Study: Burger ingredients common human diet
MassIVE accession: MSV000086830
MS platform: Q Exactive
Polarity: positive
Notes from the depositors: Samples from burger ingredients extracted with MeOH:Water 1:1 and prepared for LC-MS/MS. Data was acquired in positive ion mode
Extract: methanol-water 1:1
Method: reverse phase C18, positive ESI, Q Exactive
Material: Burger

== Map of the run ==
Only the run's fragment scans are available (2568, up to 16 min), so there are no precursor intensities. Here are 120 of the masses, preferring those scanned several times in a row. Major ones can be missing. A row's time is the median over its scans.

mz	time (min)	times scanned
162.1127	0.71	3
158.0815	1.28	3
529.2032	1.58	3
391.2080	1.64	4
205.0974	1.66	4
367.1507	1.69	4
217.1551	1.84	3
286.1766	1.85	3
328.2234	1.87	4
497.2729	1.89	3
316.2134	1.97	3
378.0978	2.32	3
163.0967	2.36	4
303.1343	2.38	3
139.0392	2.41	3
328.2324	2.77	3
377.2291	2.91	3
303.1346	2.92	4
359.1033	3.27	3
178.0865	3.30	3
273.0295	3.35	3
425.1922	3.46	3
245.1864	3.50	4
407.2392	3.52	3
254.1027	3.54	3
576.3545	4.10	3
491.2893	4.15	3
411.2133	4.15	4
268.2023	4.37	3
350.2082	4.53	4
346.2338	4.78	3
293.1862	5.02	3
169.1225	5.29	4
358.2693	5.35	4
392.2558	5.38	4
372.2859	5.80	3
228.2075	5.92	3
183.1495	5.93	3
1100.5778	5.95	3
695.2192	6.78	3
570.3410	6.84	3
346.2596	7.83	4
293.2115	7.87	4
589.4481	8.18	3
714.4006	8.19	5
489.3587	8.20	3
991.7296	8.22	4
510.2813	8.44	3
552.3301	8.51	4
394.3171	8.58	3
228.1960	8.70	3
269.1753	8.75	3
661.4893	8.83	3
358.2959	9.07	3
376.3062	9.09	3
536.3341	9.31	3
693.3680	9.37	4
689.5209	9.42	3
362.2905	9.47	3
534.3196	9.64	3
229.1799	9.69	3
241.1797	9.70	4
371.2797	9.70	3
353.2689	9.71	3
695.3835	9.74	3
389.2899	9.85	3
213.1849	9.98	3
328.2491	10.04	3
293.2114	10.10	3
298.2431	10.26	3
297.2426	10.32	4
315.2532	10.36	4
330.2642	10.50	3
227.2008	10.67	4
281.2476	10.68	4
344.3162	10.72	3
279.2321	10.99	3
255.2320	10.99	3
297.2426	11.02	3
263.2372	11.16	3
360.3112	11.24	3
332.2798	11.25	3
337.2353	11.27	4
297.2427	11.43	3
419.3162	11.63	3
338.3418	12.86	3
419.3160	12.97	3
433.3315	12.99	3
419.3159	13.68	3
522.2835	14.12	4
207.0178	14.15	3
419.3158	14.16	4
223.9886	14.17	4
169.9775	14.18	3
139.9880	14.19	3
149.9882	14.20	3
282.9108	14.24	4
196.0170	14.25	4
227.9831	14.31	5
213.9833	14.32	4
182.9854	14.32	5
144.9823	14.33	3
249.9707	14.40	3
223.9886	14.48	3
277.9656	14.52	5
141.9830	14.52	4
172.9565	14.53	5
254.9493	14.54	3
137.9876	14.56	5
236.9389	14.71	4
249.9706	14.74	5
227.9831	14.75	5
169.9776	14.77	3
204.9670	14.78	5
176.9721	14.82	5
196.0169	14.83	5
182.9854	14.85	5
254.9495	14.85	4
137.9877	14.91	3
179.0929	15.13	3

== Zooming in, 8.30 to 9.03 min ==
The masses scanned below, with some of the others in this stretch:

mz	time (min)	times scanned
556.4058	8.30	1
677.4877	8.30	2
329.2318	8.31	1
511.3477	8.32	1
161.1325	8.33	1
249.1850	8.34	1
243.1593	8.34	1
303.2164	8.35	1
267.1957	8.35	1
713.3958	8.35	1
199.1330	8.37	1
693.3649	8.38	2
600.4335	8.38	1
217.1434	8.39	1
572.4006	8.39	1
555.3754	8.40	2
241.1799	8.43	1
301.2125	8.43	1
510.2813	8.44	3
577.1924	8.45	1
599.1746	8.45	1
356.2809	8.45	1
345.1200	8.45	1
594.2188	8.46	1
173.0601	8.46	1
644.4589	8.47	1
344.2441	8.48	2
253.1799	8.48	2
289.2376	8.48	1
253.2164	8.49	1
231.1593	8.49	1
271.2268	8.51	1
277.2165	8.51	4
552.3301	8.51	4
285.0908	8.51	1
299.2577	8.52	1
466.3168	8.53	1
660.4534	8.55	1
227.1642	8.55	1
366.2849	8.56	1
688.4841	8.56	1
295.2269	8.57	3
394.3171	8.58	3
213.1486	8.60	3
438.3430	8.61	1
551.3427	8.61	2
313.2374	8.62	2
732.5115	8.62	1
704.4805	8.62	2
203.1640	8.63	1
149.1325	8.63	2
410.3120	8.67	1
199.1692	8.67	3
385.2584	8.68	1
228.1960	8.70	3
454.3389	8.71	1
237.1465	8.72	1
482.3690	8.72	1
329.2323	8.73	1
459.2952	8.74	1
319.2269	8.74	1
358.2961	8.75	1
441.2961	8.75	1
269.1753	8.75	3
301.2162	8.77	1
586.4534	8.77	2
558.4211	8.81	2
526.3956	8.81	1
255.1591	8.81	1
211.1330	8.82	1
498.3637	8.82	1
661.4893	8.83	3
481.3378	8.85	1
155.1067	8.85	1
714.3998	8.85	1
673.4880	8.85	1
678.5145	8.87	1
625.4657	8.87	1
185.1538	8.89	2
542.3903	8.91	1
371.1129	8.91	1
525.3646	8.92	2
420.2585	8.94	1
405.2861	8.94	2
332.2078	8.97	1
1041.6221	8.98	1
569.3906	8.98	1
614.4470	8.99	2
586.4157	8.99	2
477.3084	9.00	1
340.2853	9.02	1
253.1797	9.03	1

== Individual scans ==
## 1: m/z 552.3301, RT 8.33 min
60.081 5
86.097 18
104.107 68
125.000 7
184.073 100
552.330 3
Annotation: A weak lead: LPC 18:2;O2, C26H50NO9P, [M+H]+. Confidence 0.91.
Fragment ions:
60.081 C3H10N+
86.097 C5H12N+
104.107 C5H14NO+
125.000 C2H6O4P+
184.073 C5H15NO4P+
552.330 C26H51NO9P+ (precursor)

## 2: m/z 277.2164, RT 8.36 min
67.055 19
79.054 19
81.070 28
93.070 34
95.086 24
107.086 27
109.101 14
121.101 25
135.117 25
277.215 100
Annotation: The ion is C18H29O2+. Possibly formed in the source. Confidence 1.00.
Fragment ions:
67.055 C5H7+
79.054 C6H7+
81.070 C6H9+
93.070 C7H9+
95.086 C7H11+
107.086 C8H11+
109.101 C8H13+
121.101 C9H13+
135.117 C10H15+
277.215 C18H29O2+ (precursor)

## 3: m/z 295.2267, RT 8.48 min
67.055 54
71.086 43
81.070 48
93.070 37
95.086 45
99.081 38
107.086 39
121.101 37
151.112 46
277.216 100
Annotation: C18H31O3+; most likely C18H30O3 as [M+H]+. No structure assigned. Confidence 0.96. Class: Fatty Acyls.
Fragment ions:
67.055 C5H7+
71.086 C5H11+
81.070 C6H9+
93.070 C7H9+
95.086 C7H11+
99.081 C6H11O+
107.086 C8H11+
121.101 C9H13+
151.112 C10H15O+
277.216 C18H29O2+

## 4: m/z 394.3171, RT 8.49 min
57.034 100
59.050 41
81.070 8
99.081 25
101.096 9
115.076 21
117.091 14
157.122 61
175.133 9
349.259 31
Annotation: C20H44NO6+; most likely C20H40O6 as [M+NH4]+. No structure assigned. Confidence 0.95. Class: Organooxygen compounds.
Fragment ions:
57.034 C3H5O+
59.050 C3H7O+
81.070 C6H9+
99.081 C6H11O+
101.096 C6H13O+
115.076 C6H11O2+
117.091 C6H13O2+
157.122 C9H17O2+
175.133 C9H19O3+
349.259 C18H37O6+
Possible structures for C20H40O6 [M+NH4]+ (probability):
0.08 C=CCOCC(C)OCC(C)OCC(C)OCC(C)OCC(C)OCC (in silico)
0.04 C=CCOC(C)COC(C)COC(C)COC(C)COC(C)COCC (in silico)
0.88 none of these

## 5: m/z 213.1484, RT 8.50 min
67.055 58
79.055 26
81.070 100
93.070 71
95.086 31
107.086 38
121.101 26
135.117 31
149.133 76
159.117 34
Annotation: The ion is C12H21O3+. Confidence 1.00.
Fragment ions:
67.055 C5H7+
79.055 C6H7+
81.070 C6H9+
93.070 C7H9+
95.086 C7H11+
107.086 C8H11+
121.101 C9H13+
135.117 C10H15+
149.133 C11H17+
159.117 C12H15+

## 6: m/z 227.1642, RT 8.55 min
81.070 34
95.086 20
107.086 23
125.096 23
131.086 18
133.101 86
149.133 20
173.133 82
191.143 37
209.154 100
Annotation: The ion is C13H23O3+. Confidence 1.00.
Fragment ions:
81.070 C6H9+
95.086 C7H11+
107.086 C8H11+
125.096 C8H13O+
131.086 C10H11+
133.101 C10H13+
149.133 C11H17+
173.133 C13H17+
191.143 C13H19O+
209.154 C13H21O2+

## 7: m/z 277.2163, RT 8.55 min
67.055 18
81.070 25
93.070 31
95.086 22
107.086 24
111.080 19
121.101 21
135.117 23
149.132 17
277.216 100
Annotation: The ion is C18H29O2+. Confidence 1.00.
Fragment ions:
67.055 C5H7+
81.070 C6H9+
93.070 C7H9+
95.086 C7H11+
107.086 C8H11+
111.080 C7H11O+
121.101 C9H13+
135.117 C10H15+
149.132 C11H17+
277.216 C18H29O2+ (precursor)

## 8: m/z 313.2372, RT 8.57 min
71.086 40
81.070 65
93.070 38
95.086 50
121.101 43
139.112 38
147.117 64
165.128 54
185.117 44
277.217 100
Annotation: The ion is C18H33O4+. Confidence 1.00.
Fragment ions:
71.086 C5H11+
81.070 C6H9+
93.070 C7H9+
95.086 C7H11+
121.101 C9H13+
139.112 C9H15O+
147.117 C11H15+
165.128 C11H17O+
185.117 C10H17O3+
277.217 C18H29O2+

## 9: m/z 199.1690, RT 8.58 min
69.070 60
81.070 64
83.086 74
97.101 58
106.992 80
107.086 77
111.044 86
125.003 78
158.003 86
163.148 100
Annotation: The ion is C12H23O2+. Confidence 1.00.
Fragment ions:
69.070 C5H9+
81.070 C6H9+
83.086 C6H11+
97.101 C7H13+
107.086 C8H11+
163.148 C12H19+

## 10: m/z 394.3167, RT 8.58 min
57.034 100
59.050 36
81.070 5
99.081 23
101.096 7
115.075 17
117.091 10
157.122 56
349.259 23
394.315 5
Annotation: C20H44NO6+; most likely C20H40O6 as [M+NH4]+. No structure assigned. Confidence 0.95. Class: Organooxygen compounds.
Fragment ions:
57.034 C3H5O+
59.050 C3H7O+
81.070 C6H9+
99.081 C6H11O+
101.096 C6H13O+
115.075 C6H11O2+
117.091 C6H13O2+
157.122 C9H17O2+
349.259 C18H37O6+
394.315 C20H44NO6+ (precursor)
Possible structures for C20H40O6 [M+NH4]+ (probability):
0.08 C=CCOCC(C)OCC(C)OCC(C)OCC(C)OCC(C)OCC (in silico)
0.04 C=CCOC(C)COC(C)COC(C)COC(C)COC(C)COCC (in silico)
0.88 none of these

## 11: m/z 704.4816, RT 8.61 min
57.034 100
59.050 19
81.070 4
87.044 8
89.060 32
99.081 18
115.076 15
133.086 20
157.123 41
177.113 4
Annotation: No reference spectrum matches. Formula: undetermined. Fragments with one fitting formula: 157.123 C9H17O2+, 133.086 C6H13O3+, 115.076 C6H11O2+, 99.081 C6H11O+, 89.060 C4H9O2+, 87.044 C4H7O2+, 59.050 C3H7O+, 57.034 C3H5O+. Possible markers: 133.086 (polyethylene glycol unit), 89.060 (polyethylene glycol unit).

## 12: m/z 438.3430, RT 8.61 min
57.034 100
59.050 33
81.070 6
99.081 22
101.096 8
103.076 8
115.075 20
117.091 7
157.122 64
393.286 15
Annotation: C22H48NO7+; most likely C22H44O7 as [M+NH4]+. No structure assigned. Confidence 0.75. Class: Organooxygen compounds.
Fragment ions:
57.034 C3H5O+
59.050 C3H7O+
81.070 C6H9+
99.081 C6H11O+
101.096 C6H13O+
103.076 C5H11O2+
115.075 C6H11O2+
117.091 C6H13O2+
157.122 C9H17O2+
393.286 C20H41O7+

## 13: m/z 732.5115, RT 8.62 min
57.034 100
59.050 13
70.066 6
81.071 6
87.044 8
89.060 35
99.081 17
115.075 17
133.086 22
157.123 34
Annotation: C35H74NO14+; most likely C35H70O14 as [M+NH4]+. No structure assigned. Confidence 0.87. Class: Organooxygen compounds.
Fragment ions:
57.034 C3H5O+
59.050 C3H7O+
81.071 C6H9+
87.044 C4H7O2+
89.060 C4H9O2+
99.081 C6H11O+
115.075 C6H11O2+
133.086 C6H13O3+
157.123 C9H17O2+

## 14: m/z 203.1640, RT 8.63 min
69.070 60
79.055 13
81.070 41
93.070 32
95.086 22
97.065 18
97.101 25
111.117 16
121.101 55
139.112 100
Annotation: C11H23O3+; most likely C11H22O3 as [M+H]+. No structure assigned. Confidence 0.95. Class: Fatty Acyls.
Fragment ions:
69.070 C5H9+
79.055 C6H7+
81.070 C6H9+
93.070 C7H9+
95.086 C7H11+
97.065 C6H9O+
97.101 C7H13+
111.117 C8H15+
121.101 C9H13+
139.112 C9H15O+
Possible structures for C11H22O3 [M+H]+ (probability):
0.24 8-ethoxycarbonyloctanol, CCOC(=O)CCCCCCCCO
0.76 none of these

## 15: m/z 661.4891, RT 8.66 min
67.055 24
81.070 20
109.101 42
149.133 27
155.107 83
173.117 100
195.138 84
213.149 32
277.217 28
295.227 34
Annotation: The ion is C36H69O10+. Confidence 0.92.
Fragment ions:
67.055 C5H7+
81.070 C6H9+
109.101 C8H13+
149.133 C11H17+
155.107 C9H15O2+
173.117 C9H17O3+
195.138 C12H19O2+
213.149 C12H21O3+
277.217 C18H29O2+
295.227 C18H31O3+

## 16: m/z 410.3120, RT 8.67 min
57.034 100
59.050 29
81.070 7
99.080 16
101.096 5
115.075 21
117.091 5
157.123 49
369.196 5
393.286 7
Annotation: C20H44NO7+; most likely C20H40O7 as [M+NH4]+. No structure assigned. Confidence 0.98. Class: Organooxygen compounds.
Fragment ions:
57.034 C3H5O+
59.050 C3H7O+
81.070 C6H9+
99.080 C6H11O+
101.096 C6H13O+
115.075 C6H11O2+
117.091 C6H13O2+
157.123 C9H17O2+
393.286 C20H41O7+
Possible structures for C20H40O7 [M+NH4]+ (probability):
0.05 C=COC(C)COC(C)COC(C)COC(C)COC(C)COC(C)CO
0.04 C=COCC(C)OCC(C)OCC(C)OCC(C)OCC(C)OCC(C)O
0.03 C=CCOCC(C)OCC(C)OCC(C)OCC(C)OCC(C)OCCO (in silico)
0.88 none of these

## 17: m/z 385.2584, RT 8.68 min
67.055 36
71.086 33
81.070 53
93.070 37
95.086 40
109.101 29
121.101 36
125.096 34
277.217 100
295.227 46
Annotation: A weak lead: MG 18:3;O2, C21H36O6, [M+H]+. A better scan would help confirm this. Confidence 0.60.
Fragment ions:
67.055 C5H7+
71.086 C5H11+
81.070 C6H9+
93.070 C7H9+
95.086 C7H11+
109.101 C8H13+
121.101 C9H13+
125.096 C8H13O+
277.217 C18H29O2+
295.227 C18H31O3+

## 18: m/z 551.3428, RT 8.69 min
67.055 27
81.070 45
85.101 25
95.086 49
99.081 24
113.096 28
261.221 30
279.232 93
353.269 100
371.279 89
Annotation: A weak lead: MGMG 18:1;O2, C27H50O11, [M+H]+. Confidence 0.58.
Fragment ions:
67.055 C5H7+
81.070 C6H9+
85.101 C6H13+
95.086 C7H11+
99.081 C6H11O+
113.096 C7H13O+
261.221 C18H29O+
279.232 C18H31O2+
353.269 C21H37O4+
371.279 C21H39O5+

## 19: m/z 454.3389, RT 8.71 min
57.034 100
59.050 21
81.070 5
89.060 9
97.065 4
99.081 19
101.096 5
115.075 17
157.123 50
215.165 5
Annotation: C22H48NO8+; most likely C22H44O8 as [M+NH4]+. No structure assigned. Confidence 0.92. Class: Organooxygen compounds.
Fragment ions:
57.034 C3H5O+
59.050 C3H7O+
81.070 C6H9+
89.060 C4H9O2+
99.081 C6H11O+
101.096 C6H13O+
115.075 C6H11O2+
157.123 C9H17O2+
215.165 C12H23O3+

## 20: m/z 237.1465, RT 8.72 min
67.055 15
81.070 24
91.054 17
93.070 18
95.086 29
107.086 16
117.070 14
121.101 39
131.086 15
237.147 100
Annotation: C12H22NaO3+; most likely C12H22O3 as [M+Na]+. No structure assigned. Confidence 0.76.
Fragment ions:
67.055 C5H7+
81.070 C6H9+
91.054 C7H7+
93.070 C7H9+
95.086 C7H11+
107.086 C8H11+
117.070 C9H9+
121.101 C9H13+
131.086 C10H11+
237.147 C12H22NaO3+ (precursor)

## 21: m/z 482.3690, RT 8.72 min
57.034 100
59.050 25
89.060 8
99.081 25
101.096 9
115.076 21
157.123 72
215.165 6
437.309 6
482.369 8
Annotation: C24H52NO8+; most likely C24H48O8 as [M+NH4]+. No structure assigned. Confidence 0.87. Class: Organooxygen compounds.
Fragment ions:
57.034 C3H5O+
59.050 C3H7O+
89.060 C4H9O2+
99.081 C6H11O+
101.096 C6H13O+
115.076 C6H11O2+
157.123 C9H17O2+
215.165 C12H23O3+
482.369 C24H52NO8+ (precursor)
Possible structures for C24H48O8 [M+NH4]+ (probability):
0.22 C=CCOCC(C)OCC(C)OCC(C)OCC(C)OCC(C)OCC(C)OCC(C)O (in silico)
0.78 none of these

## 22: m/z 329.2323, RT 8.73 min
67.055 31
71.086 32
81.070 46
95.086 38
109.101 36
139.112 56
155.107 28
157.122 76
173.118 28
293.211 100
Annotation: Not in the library, but it fragments like FA 18:2;O offset by +31.9898 = +O2. Likely C18H32O5, observed as [M+H]+. The formula is firmer than the structure.
Fragment ions:
67.055 C5H7+
71.086 C5H11+
81.070 C6H9+
95.086 C7H11+
109.101 C8H13+
139.112 C9H15O+
155.107 C9H15O2+
293.211 C18H29O3+

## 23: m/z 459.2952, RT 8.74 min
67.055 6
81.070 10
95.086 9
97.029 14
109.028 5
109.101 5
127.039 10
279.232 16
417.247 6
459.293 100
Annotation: Elutes with scan 19, and the two masses fit one molecule, C22H44O8, as [M+NH4]+ there and [M+Na]+ here. Without that clue: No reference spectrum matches. Formula: undetermined. Losses from the precursor: C3H6 to 417.247, C6H12O6 to 279.232. Fragments with one fitting formula: 127.039 C6H7O3+, 109.101 C8H13+, 109.028 C6H5O2+, 97.029 C5H5O2+, 95.086 C7H11+, 81.070 C6H9+, 67.055 C5H7+.

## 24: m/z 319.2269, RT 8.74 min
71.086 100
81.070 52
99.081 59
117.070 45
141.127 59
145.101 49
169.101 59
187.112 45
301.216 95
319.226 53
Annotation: The ion is C20H31O3+. Confidence 1.00.
Fragment ions:
71.086 C5H11+
81.070 C6H9+
99.081 C6H11O+
117.070 C9H9+
141.127 C9H17O+
145.101 C11H13+
169.101 C13H13+
187.112 C13H15O+
301.216 C20H29O2+
319.226 C20H31O3+ (precursor)

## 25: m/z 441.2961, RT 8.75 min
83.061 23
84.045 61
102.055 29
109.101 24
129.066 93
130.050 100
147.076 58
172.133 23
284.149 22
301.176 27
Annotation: C23H41N2O6+; most likely C23H40N2O6 as [M+H]+. No structure assigned. Confidence 0.88. Class: Carboxylic acids and derivatives.
Fragment ions:
83.061 C4H7N2+
84.045 C4H6NO+
102.055 C4H8NO2+
109.101 C8H13+
129.066 C5H9N2O2+
130.050 C5H8NO3+
147.076 C5H11N2O3+
172.133 C9H18NO2+
284.149 C14H22NO5+
301.176 C14H25N2O5+

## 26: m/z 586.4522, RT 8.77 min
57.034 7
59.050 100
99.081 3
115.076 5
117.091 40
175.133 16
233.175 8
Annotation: C29H64NO10+; most likely C29H60O10 as [M+NH4]+. No structure assigned. Confidence 0.89. Class: Organooxygen compounds.
Fragment ions:
57.034 C3H5O+
59.050 C3H7O+
115.076 C6H11O2+
117.091 C6H13O2+
175.133 C9H19O3+
233.175 C12H25O4+
Possible structures for C29H60O10 [M+NH4]+ (probability):
0.45 CCOC(C)COC(C)COC(C)COC(C)COC(C)COC(C)COC(C)COC(C)COC(C)CO
0.24 CCOCC(C)OCC(C)OCC(C)OCC(C)OCC(C)OCC(C)OCC(C)OCC(C)OCC(C)O
0.31 none of these

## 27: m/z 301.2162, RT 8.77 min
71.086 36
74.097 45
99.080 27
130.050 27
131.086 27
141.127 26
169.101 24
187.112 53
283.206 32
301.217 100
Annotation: The ion is C20H29O2+. Confidence 0.99.
Fragment ions:
71.086 C5H11+
99.080 C6H11O+
131.086 C10H11+
141.127 C9H17O+
169.101 C13H13+
187.112 C13H15O+
283.206 C20H27O+
301.217 C20H29O2+ (precursor)

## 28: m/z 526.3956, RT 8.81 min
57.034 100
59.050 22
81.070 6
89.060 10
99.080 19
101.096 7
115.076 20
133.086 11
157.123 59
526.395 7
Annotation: C26H56NO9+; most likely C26H52O9 as [M+NH4]+. No structure assigned. Confidence 0.90. Class: Organooxygen compounds.
Fragment ions:
57.034 C3H5O+
59.050 C3H7O+
81.070 C6H9+
89.060 C4H9O2+
99.080 C6H11O+
101.096 C6H13O+
115.076 C6H11O2+
133.086 C6H13O3+
157.123 C9H17O2+
526.395 C26H56NO9+ (precursor)

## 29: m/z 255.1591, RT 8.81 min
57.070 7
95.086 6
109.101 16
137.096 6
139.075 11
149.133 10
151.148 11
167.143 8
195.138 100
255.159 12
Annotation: The ion is C14H23O4+. Confidence 0.99.
Fragment ions:
57.070 C4H9+
95.086 C7H11+
109.101 C8H13+
137.096 C9H13O+
139.075 C8H11O2+
149.133 C11H17+
151.148 C11H19+
167.143 C11H19O+
195.138 C12H19O2+
255.159 C14H23O4+ (precursor)

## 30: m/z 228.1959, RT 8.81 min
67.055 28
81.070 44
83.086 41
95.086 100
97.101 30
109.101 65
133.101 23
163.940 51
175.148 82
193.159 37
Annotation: The ion is C13H26NO2+. Confidence 1.00. Class: Fatty Acyls.
Fragment ions:
67.055 C5H7+
81.070 C6H9+
83.086 C6H11+
95.086 C7H11+
97.101 C7H13+
109.101 C8H13+
133.101 C10H13+
175.148 C13H19+
193.159 C13H21O+

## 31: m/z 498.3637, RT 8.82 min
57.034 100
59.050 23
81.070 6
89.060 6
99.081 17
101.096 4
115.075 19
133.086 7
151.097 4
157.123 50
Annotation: C24H52NO9+; most likely C24H48O9 as [M+NH4]+. No structure assigned. Confidence 0.85.
Fragment ions:
57.034 C3H5O+
59.050 C3H7O+
81.070 C6H9+
89.060 C4H9O2+
99.081 C6H11O+
101.096 C6H13O+
115.075 C6H11O2+
133.086 C6H13O3+
157.123 C9H17O2+
Possible structures for C24H48O9 [M+NH4]+ (probability):
0.17 C=CCOCC(C)OCC(C)OCC(C)OCC(C)OCC(C)OCCOCCOCCO (in silico)
0.83 none of these

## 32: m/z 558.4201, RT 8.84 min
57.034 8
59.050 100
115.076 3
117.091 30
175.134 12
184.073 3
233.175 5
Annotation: Likely PPG (9), CC(O)COC(C)COC(C)COC(C)COC(C)COC(C)COC(C)COC(C)COC(C)CO (C27H56O10, [M+NH4]+). Confidence 0.87. Class: Organooxygen compounds.
Fragment ions:
57.034 C3H5O+
59.050 C3H7O+
117.091 C6H13O2+
175.134 C9H19O3+
233.175 C12H25O4+
Possible structures for C27H56O10 [M+NH4]+ (probability):
0.87 PPG (9), CC(O)COC(C)COC(C)COC(C)COC(C)COC(C)COC(C)COC(C)COC(C)CO
0.13 none of these

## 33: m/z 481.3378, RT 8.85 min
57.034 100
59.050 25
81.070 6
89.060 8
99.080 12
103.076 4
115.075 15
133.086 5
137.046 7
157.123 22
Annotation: Comes out with scan 31, and the two masses fit one molecule, C24H48O9, as [M+NH4]+ there and [M+H]+ here. So this ion is probably C24H49O9+.
Fragment ions:
57.034 C3H5O+
59.050 C3H7O+
81.070 C6H9+
89.060 C4H9O2+
99.080 C6H11O+
103.076 C5H11O2+
115.075 C6H11O2+
133.086 C6H13O3+
157.123 C9H17O2+

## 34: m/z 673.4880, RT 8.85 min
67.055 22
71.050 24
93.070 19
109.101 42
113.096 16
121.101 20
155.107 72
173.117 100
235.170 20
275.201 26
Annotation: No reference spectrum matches. Formula candidates: C37H69O10+ 0.74. The first would be C37H68O10 as [M+H]+. If C37H69O10+: fragments: 275.201 C18H27O2+, 235.170 C15H23O2+, 173.117 C9H17O3+, 155.107 C9H15O2+, 121.101 C9H13+, 113.096 C7H13O+, 109.101 C8H13+, 93.070 C7H9+, 71.050 C4H7O+, 67.055 C5H7+.

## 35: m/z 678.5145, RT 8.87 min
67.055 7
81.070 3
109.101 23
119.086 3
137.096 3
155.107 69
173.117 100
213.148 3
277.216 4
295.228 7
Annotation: Ion formula probably C36H72NO10+. Confidence 0.66.
Fragment ions:
67.055 C5H7+
109.101 C8H13+
155.107 C9H15O2+
173.117 C9H17O3+
277.216 C18H29O2+
295.228 C18H31O3+

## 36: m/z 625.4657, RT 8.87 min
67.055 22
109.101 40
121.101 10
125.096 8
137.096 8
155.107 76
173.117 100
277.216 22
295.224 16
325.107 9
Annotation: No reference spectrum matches. Formula candidates: C34H66NaO8+ 0.29. Fragments with one fitting formula: 173.117 C9H17O3+, 155.107 C9H15O2+, 137.096 C9H13O+, 125.096 C8H13O+, 121.101 C9H13+, 109.101 C8H13+, 67.055 C5H7+.

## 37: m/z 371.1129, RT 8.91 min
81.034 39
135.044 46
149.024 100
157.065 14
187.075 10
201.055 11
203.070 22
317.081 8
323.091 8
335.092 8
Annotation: C20H19O7+; most likely C20H18O7 as [M+H]+. No structure assigned. Confidence 0.92. Class: Furanoid lignans.
Fragment ions:
81.034 C5H5O+
135.044 C8H7O2+
149.024 C8H5O3+
157.065 C11H9O+
187.075 C12H11O2+
201.055 C12H9O3+
203.070 C12H11O3+
317.081 C20H13O4+
323.091 C19H15O5+
335.092 C20H15O5+
Possible structures for C20H18O7 [M+H]+ (probability):
0.15 Sesaminone, O=C(c1ccc2c(c1)OCO2)C1COC(c2ccc3c(c2)OCO3)C1CO
0.09 4-Hydroxysesamin, OC1OC(c2ccc3c(c2)OCO3)C2COC(c3ccc4c(c3)OCO4)C12
0.07 paulownin, OC12COC(c3ccc4c(c3)OCO4)C1COC2c1ccc2c(c1)OCO2
0.03 OC1OCC2C(c3ccc4c(c3)OCO4)OC(c3ccc4c(c3)OCO4)C12
0.03 OC1(c2ccc3c(c2)OCO3)OCC2C(c3ccc4c(c3)OCO4)OCC21 (in silico)
0.63 none of these

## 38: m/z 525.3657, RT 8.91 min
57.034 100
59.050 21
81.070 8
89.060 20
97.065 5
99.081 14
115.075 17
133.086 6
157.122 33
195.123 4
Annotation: Ion formula probably C26H53O10+. This ion alone may not settle the call. Confidence 0.68.
Fragment ions:
57.034 C3H5O+
59.050 C3H7O+
81.070 C6H9+
89.060 C4H9O2+
97.065 C6H9O+
99.081 C6H11O+
115.075 C6H11O2+
133.086 C6H13O3+
157.122 C9H17O2+

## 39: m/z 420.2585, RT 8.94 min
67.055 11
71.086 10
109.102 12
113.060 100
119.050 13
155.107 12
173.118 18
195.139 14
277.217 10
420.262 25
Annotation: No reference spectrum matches. Formula candidates: C20H38NO8+ 0.34. Fragments with one fitting formula: 173.118 C9H17O3+, 155.107 C9H15O2+, 113.060 C6H9O2+, 109.102 C8H13+, 71.086 C5H11+, 67.055 C5H7+.

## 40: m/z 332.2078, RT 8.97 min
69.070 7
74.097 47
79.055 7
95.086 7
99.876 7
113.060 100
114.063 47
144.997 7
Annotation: Ion formula probably C16H30NO6+. A better scan would help confirm this. Confidence 0.68.
Fragment ions:
69.070 C5H9+
74.097 C4H12N+
79.055 C6H7+
95.086 C7H11+
113.060 C6H9O2+

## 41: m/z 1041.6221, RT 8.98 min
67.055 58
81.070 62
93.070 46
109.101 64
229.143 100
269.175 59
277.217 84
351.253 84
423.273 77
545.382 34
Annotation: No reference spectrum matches. Formula: undetermined. Fragments with one fitting formula: 109.101 C8H13+, 93.070 C7H9+, 81.070 C6H9+, 67.055 C5H7+.

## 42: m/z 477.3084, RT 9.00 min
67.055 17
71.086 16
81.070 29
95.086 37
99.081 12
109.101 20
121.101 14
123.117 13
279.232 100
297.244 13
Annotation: Ion formula probably C24H45O9+. Confidence 0.82. Class: Fatty Acyls.
Fragment ions:
67.055 C5H7+
71.086 C5H11+
81.070 C6H9+
95.086 C7H11+
99.081 C6H11O+
109.101 C8H13+
121.101 C9H13+
123.117 C9H15+
279.232 C18H31O2+

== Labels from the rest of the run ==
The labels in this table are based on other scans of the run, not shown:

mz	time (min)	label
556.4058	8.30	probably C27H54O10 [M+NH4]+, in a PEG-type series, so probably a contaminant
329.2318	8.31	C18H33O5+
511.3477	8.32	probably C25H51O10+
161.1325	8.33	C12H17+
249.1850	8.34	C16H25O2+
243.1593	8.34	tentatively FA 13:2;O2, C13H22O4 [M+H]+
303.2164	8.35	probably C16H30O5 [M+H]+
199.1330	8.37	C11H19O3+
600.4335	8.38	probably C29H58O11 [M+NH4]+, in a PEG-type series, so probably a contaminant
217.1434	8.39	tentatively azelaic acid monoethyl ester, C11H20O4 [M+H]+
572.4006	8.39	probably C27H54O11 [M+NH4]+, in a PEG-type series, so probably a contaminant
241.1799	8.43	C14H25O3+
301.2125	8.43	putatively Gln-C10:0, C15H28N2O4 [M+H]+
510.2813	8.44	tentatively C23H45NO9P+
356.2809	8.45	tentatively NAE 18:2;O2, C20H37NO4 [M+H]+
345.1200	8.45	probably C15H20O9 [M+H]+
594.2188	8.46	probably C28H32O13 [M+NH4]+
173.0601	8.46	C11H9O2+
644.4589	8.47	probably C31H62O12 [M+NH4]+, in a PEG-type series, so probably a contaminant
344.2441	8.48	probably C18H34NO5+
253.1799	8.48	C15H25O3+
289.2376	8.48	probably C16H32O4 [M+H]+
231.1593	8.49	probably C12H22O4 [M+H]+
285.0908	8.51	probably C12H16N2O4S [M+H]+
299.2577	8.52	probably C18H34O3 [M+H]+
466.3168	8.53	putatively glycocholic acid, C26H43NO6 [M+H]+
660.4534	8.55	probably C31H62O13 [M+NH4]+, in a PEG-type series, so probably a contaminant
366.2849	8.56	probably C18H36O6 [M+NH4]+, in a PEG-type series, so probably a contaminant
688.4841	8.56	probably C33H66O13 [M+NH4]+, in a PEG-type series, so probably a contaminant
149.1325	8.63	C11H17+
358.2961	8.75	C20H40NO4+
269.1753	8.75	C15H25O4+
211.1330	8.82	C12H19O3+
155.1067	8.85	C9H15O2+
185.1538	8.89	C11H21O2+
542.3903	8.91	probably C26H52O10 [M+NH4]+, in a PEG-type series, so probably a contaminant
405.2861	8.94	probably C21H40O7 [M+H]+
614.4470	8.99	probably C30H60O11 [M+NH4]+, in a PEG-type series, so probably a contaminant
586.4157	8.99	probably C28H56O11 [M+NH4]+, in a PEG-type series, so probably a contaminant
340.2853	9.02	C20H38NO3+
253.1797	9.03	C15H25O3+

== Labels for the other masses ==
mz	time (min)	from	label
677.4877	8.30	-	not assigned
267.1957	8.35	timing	probably [M+H-2H2O]+ of the molecule that gives 303.2164 (C16H30O5)
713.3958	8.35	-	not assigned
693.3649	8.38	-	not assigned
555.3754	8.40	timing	probably [M+H]+ of the molecule that gives 572.4006 (C27H54O11), in a PEG-type series, so probably a contaminant
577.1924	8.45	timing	probably [M+H]+ of the molecule that gives 594.2188 (C28H32O13)
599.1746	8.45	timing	probably [M+Na]+ of the molecule that gives 594.2188 (C28H32O13)
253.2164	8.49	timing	probably [M+H-2H2O]+ of the molecule that gives 289.2376 (C16H32O4)
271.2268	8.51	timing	probably [M+H-H2O]+ of the molecule that gives 289.2376 (C16H32O4)
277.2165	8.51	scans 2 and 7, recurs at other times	C18H29O2+ (perhaps background, or a peak's tail)
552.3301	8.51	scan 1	tentatively LPC 18:2;O2, C26H50NO9P [M+H]+
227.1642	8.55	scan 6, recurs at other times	C13H23O3+ (perhaps background, or a peak's tail)
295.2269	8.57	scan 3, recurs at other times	probably C18H30O3 [M+H]+ (perhaps background, or a peak's tail)
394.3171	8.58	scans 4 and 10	probably C20H40O6 [M+NH4]+, in a PEG-type series, so probably a contaminant
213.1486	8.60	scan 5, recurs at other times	C12H21O3+ (perhaps background, or a peak's tail)
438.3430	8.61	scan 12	probably C22H44O7 [M+NH4]+, in a PEG-type series, so probably a contaminant
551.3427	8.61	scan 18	tentatively MGMG 18:1;O2, C27H50O11 [M+H]+
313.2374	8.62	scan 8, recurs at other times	C18H33O4+ (perhaps background, or a peak's tail)
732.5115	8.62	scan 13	probably C35H70O14 [M+NH4]+, in a PEG-type series, so probably a contaminant
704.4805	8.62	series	probably an ethoxylated polymer, in a series 44.026 Da apart in neutral mass
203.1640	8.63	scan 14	probably C11H22O3 [M+H]+
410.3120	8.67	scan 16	probably C20H40O7 [M+NH4]+, in a PEG-type series, so probably a contaminant
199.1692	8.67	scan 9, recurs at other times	C12H23O2+ (perhaps background, or a peak's tail)
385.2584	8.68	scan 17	tentatively MG 18:3;O2, C21H36O6 [M+H]+
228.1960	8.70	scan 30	C13H26NO2+
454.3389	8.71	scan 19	probably C22H44O8 [M+NH4]+, in a PEG-type series, so probably a contaminant
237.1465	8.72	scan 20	probably C12H22O3 [M+Na]+
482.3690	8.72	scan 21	probably C24H48O8 [M+NH4]+, in a PEG-type series, so probably a contaminant
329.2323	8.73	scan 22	probably C18H32O5 [M+H]+
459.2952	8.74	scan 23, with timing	probably [M+Na]+ of the molecule that gives 454.3389 (C22H44O8), in a PEG-type series, so probably a contaminant
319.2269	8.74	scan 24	C20H31O3+
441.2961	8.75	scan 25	probably C23H40N2O6 [M+H]+
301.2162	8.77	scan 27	C20H29O2+
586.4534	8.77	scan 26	probably C29H60O10 [M+NH4]+
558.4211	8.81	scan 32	likely PPG (9), C27H56O10 [M+NH4]+, usually a lab contaminant
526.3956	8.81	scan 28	probably C26H52O9 [M+NH4]+, in a PEG-type series, so probably a contaminant
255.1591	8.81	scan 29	C14H23O4+
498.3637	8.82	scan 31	probably C24H48O9 [M+NH4]+, in a PEG-type series, so probably a contaminant
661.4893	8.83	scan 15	C36H69O10+
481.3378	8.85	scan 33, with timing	probably [M+H]+ of the molecule that gives 498.3637 (C24H48O9), in a PEG-type series, so probably a contaminant
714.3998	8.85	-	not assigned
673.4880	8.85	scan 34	not assigned
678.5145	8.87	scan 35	tentatively C36H72NO10+
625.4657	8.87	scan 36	not assigned
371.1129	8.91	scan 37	probably C20H18O7 [M+H]+
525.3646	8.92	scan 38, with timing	probably [M+H]+ of the molecule that gives 542.3903 (C26H52O10), in a PEG-type series, so probably a contaminant
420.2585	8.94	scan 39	not assigned
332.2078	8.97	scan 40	tentatively C16H30NO6+
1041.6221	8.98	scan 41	not assigned
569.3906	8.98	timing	probably [M+H]+ of the molecule that gives 586.4157 (C28H56O11), in a PEG-type series, so probably a contaminant
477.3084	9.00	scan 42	tentatively C24H45O9+

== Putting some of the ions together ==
- At 8.35 min, 2 masses probably come from one molecule, C16H30O5: 303.2164 [M+H]+ and 267.1957 [M+H-2H2O]+.
- At 8.39 min, 2 masses probably come from one molecule, C27H54O11, in a PEG-type series, so probably a contaminant: 572.4006 [M+NH4]+ and 555.3754 [M+H]+.
- At 8.46 min, 3 masses probably come from one molecule, C28H32O13: 594.2188 [M+NH4]+, 577.1924 [M+H]+ and 599.1746 [M+Na]+.
- At 8.48 min, 3 masses probably come from one molecule, C16H32O4: 289.2376 [M+H]+, 271.2268 [M+H-H2O]+ and 253.2164 [M+H-2H2O]+.
- At 8.71 min, 2 masses probably come from one molecule, C22H44O8, in a PEG-type series, so probably a contaminant: 454.3389 [M+NH4]+ and 459.2952 [M+Na]+.
- At 8.82 min, 2 masses probably come from one molecule, C24H48O9, in a PEG-type series, so probably a contaminant: 498.3637 [M+NH4]+ and 481.3378 [M+H]+.
- At 8.91 min, 2 masses probably come from one molecule, C26H52O10, in a PEG-type series, so probably a contaminant: 542.3903 [M+NH4]+ and 525.3646 [M+H]+.
- At 8.99 min, 2 masses probably come from one molecule, C28H56O11, in a PEG-type series, so probably a contaminant: 586.4157 [M+NH4]+ and 569.3906 [M+H]+.